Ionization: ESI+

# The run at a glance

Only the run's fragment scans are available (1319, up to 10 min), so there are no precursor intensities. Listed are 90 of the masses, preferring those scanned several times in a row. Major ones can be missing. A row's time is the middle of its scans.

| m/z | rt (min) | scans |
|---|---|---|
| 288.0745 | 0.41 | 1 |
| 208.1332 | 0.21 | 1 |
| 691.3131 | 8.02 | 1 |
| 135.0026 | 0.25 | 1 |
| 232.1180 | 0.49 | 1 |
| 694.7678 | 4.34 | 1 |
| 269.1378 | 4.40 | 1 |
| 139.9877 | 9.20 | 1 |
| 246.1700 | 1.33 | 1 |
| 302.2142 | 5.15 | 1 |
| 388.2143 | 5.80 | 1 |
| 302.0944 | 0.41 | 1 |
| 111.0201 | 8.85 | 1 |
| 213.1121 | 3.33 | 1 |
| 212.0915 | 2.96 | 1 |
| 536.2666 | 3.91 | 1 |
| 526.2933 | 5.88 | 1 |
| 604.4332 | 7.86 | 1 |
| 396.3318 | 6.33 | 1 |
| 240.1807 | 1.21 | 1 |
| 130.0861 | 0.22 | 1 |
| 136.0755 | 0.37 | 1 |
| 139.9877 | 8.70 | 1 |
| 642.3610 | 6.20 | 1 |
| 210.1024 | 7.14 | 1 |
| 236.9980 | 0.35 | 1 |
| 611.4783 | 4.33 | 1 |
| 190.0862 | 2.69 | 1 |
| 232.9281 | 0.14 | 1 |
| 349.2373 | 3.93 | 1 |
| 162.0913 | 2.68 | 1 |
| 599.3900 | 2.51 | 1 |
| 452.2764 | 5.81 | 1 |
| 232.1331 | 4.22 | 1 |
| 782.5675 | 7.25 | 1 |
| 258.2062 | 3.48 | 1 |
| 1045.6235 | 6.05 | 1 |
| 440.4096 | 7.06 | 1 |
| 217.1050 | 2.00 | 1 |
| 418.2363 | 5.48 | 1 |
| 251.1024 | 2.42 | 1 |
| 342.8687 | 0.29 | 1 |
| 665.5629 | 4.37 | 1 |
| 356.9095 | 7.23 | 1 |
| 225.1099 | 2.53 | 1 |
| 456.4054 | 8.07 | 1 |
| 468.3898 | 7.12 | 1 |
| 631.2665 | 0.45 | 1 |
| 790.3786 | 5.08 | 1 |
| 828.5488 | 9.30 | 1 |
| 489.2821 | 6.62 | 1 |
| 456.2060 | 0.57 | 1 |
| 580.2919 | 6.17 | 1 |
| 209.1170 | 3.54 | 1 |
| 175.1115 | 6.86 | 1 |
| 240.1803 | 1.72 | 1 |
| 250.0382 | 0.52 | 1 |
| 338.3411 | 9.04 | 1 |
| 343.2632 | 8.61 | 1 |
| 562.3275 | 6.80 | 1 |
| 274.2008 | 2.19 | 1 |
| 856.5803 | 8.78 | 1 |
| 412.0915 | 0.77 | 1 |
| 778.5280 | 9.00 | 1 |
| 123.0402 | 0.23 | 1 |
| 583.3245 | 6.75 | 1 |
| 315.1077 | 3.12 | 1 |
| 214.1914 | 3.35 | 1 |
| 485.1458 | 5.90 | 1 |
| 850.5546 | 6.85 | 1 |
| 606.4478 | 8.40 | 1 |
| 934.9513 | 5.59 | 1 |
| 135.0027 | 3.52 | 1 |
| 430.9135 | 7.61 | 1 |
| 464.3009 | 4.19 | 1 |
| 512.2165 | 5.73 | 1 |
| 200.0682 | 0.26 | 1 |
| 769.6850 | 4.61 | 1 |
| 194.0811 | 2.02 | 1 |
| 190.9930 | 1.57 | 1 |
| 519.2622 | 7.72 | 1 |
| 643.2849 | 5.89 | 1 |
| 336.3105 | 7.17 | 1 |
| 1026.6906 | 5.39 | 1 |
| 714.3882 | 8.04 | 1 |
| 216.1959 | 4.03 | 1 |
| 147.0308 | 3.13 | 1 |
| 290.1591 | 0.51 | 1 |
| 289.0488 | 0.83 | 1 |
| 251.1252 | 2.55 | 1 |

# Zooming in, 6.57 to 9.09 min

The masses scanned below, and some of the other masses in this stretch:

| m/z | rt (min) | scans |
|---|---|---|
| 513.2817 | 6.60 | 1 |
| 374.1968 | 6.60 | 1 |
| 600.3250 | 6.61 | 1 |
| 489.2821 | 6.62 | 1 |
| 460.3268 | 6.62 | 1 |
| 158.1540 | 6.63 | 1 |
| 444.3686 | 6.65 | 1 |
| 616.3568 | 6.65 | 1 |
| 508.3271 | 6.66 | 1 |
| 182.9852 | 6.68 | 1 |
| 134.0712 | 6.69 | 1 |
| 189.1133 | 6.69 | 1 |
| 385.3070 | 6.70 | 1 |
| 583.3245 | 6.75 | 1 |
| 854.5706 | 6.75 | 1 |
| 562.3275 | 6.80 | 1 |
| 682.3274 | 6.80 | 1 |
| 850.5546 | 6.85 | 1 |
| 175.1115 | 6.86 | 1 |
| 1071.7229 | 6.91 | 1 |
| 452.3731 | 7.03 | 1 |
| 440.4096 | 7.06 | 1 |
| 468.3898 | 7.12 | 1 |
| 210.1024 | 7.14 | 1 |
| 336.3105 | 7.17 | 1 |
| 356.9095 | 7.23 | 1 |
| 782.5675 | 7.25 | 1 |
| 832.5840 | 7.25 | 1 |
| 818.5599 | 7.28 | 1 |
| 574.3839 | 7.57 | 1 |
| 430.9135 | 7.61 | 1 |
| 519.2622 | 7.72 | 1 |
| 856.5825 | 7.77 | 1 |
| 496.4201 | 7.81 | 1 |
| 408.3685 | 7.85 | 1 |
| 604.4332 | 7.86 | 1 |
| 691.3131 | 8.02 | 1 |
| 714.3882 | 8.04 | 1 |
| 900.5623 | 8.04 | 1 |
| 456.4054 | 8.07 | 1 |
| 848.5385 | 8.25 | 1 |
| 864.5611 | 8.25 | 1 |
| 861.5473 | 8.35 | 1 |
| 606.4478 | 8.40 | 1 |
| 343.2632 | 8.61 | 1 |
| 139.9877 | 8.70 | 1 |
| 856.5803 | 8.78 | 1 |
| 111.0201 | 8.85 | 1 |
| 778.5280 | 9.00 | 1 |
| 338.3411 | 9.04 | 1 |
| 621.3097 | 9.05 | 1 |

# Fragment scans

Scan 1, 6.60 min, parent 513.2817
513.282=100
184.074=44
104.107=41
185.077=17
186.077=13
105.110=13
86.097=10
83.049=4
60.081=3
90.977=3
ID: Small ions: 104.107 C5H14NO+, 86.097 C5H12N+, 83.049 C5H7O+, 60.081 C3H10N+. Commonly read as 104.107 (choline), though other structures fit. No formula scored well. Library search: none.

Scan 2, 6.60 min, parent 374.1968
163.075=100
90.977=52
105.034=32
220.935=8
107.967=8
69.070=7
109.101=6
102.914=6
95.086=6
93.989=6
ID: Ion C21H28NO5+, likely [M+NH4]+ of C21H24O5; structure open. Confidence 0.84. Likely class: Benzene and substituted derivatives.
Ranked candidates for C21H24O5 [M+NH4]+: CC(COC(C)C(C)OC(=O)c1ccccc1)OC(=O)c1ccccc1 (in silico) 0.16; something else 0.84
Fragment ions: 69.070 C5H9+; 95.086 C7H11+; 105.034 C7H5O+; 109.101 C8H13+; 163.075 C10H11O2+

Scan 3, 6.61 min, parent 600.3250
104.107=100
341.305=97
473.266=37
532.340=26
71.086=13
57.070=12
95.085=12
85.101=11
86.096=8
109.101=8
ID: Small ions: 109.101 C8H13+, 104.107 C5H14NO+, 95.085 C7H11+, 86.096 C5H12N+, 85.101 C6H13+, 71.086 C5H11+, 57.070 C4H9+. Commonly read as 104.107 (choline), though other structures fit. No formula scored well. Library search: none.

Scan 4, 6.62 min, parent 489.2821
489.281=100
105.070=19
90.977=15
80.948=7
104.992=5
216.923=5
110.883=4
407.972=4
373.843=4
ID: Ion formula C26H42NaO7+; adduct and structure open. Another ion of the same compound would help confirm this.

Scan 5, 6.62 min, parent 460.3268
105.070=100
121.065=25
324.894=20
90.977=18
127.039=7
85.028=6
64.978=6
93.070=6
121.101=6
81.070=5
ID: Ion C24H46NO7+, likely [M+NH4]+ of C24H42O7; structure open. This scan alone may not settle the call. Confidence 0.90.
Fragment ions: 81.070 C6H9+; 85.028 C4H5O2+; 93.070 C7H9+; 105.070 C8H9+; 121.065 C8H9O+; 121.101 C9H13+; 127.039 C6H7O3+

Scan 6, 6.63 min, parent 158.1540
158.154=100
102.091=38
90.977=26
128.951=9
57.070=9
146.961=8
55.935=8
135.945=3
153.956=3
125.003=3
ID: Ion C9H20NO+, likely [M+H]+ of C9H19NO; structure open.

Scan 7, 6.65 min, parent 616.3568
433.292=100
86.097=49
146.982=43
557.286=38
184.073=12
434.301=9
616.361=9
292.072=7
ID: A weak lead: PC 21:1;O, C29H56NO9P, [M+Na]+. Confidence 0.58.
Fragment ions: 86.097 C5H12N+; 146.982 C2H5NaO4P+; 433.292 C24H42NaO5+; 434.301 C20H46NNaO5P+; 557.286 C26H47NaO9P+; 616.361 C29H56NNaO9P+ precursor

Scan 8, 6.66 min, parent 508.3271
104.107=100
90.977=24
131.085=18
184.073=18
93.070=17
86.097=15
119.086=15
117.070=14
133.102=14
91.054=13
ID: Tentative composition C28H46NO7+. This scan alone may not settle the call. Confidence 0.85.
Fragment ions: 86.097 C5H12N+; 91.054 C7H7+; 93.070 C7H9+; 104.107 C5H14NO+; 117.070 C9H9+; 119.086 C9H11+; 131.085 C10H11+; 133.102 C10H13+

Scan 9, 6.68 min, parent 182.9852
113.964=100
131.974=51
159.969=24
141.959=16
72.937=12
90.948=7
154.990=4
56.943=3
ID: Likely inorganic or metal-containing ion. Confidence 0.80.

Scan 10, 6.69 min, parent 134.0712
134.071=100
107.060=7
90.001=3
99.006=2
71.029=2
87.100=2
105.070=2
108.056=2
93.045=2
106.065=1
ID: Ion C7H8N3+, likely [M+H]+ of C7H7N3; structure open. Confidence 0.85.
Fragment ions: 93.045 C5H5N2+; 107.060 C6H7N2+; 108.056 C5H6N3+; 134.071 C7H8N3+ precursor

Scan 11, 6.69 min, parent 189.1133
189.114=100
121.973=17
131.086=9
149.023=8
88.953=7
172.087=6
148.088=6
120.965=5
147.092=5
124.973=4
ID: Likely inorganic or metal-containing ion. This scan alone may not settle the call. Confidence 0.78.

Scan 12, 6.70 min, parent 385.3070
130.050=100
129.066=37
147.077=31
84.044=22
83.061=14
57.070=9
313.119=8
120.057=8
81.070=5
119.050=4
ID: Likely Gln-C16:0, CCCCCCCCCCCCCCCC(=O)NC(CCC(N)=O)C(=O)O or a close isomer (C21H40N2O4, [M+H]+). Confidence 0.89. Likely class: Carboxylic acids and derivatives.
Fragment ions: 57.070 C4H9+; 81.070 C6H9+; 83.061 C4H7N2+; 84.044 C4H6NO+; 119.050 C8H7O+; 129.066 C5H9N2O2+; 130.050 C5H8NO3+; 147.077 C5H11N2O3+

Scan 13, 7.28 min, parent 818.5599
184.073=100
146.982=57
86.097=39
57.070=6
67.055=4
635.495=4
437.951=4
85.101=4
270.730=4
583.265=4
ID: Small ions: 86.097 C5H12N+, 57.070 C4H9+. No formula scored well. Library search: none.

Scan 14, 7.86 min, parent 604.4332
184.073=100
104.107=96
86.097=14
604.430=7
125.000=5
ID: A weak lead: LPC 24:2, C32H62NO7P, [M+H]+. Confidence 0.63.
Fragment ions: 86.097 C5H12N+; 104.107 C5H14NO+; 125.000 C2H6O4P+; 184.073 C5H15NO4P+; 604.430 C32H63NO7P+ precursor

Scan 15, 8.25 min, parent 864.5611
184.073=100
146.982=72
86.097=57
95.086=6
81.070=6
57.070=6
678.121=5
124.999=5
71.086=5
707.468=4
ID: Small ions: 95.086 C7H11+, 86.097 C5H12N+, 81.070 C6H9+, 57.070 C4H9+. No formula scored well. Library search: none.

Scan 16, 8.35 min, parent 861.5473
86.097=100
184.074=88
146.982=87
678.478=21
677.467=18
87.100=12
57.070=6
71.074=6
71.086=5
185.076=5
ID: Small ions: 86.097 C5H12N+, 71.086 C5H11+, 57.070 C4H9+. No formula scored well. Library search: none.

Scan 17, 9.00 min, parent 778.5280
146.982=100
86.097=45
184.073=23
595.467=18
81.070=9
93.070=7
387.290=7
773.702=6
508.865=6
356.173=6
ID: Small ions: 93.070 C7H9+, 86.097 C5H12N+, 81.070 C6H9+. No formula scored well. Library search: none.

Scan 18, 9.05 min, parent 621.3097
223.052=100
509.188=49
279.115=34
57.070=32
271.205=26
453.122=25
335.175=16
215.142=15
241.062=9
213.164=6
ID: Tentatively CC(C)(C)c1ccc(OP2OCC3(CO2)COP(=O)(Oc2ccc(C(C)(C)C)cc2C(C)(C)C)OC3)c(C(C)(C)C)c1 or a related isomer (C33H50O7P2, [M+H]+). Confidence 0.51.
Fragment ions: 57.070 C4H9+; 213.164 C16H21+; 215.142 C15H19O+; 223.052 C11H12O3P+; 241.062 C11H14O4P+; 271.205 C19H27O+; 279.115 C15H20O3P+; 335.175 C12H33O6P2+; 453.122 C21H27O7P2+

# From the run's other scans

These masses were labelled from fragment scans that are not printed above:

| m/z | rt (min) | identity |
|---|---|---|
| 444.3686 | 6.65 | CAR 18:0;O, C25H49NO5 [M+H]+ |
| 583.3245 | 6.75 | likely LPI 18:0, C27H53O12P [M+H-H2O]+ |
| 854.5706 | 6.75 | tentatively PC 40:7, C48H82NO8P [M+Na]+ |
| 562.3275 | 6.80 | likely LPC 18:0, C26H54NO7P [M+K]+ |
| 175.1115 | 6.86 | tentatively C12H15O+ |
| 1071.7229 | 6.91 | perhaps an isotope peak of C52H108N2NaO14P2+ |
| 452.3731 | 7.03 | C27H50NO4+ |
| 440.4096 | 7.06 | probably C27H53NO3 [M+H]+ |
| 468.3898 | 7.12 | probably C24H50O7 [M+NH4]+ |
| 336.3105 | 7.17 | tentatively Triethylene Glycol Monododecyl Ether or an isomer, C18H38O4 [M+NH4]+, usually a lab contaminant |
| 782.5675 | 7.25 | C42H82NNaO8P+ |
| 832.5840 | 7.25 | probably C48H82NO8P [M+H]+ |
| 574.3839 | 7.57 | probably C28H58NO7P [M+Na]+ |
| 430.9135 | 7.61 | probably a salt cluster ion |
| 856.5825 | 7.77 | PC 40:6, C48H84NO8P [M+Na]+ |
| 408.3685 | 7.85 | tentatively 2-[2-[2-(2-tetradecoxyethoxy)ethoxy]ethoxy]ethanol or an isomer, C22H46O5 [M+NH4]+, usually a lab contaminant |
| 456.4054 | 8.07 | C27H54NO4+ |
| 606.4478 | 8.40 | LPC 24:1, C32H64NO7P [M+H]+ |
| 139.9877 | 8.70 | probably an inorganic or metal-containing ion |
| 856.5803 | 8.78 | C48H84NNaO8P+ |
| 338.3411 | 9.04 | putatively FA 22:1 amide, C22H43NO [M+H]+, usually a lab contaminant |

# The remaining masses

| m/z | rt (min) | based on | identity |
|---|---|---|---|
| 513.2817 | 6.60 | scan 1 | unassigned |
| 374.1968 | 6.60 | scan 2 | probably C21H24O5 [M+NH4]+ |
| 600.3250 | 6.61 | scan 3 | unassigned |
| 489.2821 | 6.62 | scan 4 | probably C26H42NaO7+ |
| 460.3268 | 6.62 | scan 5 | probably C24H42O7 [M+NH4]+ |
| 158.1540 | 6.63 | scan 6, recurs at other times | probably C9H19NO [M+H]+ (perhaps background, or a peak's tail) |
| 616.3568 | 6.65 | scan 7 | tentatively PC 21:1;O, C29H56NO9P [M+Na]+ |
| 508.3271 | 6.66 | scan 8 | tentatively C28H46NO7+ |
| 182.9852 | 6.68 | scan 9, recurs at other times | probably an inorganic or metal-containing ion (perhaps background, or a peak's tail) |
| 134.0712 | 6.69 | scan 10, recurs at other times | probably C7H7N3 [M+H]+ (perhaps background, or a peak's tail) |
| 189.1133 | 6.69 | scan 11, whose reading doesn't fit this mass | unassigned |
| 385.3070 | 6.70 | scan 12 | likely Gln-C16:0 or an isomer, C21H40N2O4 [M+H]+ |
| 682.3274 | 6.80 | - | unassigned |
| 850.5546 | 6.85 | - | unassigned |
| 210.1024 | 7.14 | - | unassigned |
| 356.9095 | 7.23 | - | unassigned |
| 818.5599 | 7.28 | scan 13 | unassigned |
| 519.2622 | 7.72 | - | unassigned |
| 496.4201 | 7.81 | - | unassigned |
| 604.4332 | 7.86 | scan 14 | tentatively LPC 24:2, C32H62NO7P [M+H]+ |
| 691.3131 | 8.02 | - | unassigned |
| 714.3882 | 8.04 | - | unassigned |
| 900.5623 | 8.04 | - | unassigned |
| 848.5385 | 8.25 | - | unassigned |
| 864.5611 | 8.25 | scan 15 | unassigned |
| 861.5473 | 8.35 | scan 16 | unassigned |
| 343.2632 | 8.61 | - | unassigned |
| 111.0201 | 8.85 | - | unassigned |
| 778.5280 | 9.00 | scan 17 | unassigned |
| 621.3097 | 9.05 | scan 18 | tentatively CC(C)(C)c1ccc(OP2OCC3(CO2)COP(=O)(Oc2ccc(C(C)(C)C)cc2C(C)(C)C)OC3)c(C(C)(C)C)c1 or an isomer, C33H50O7P2 [M+H]+, usually a lab contaminant |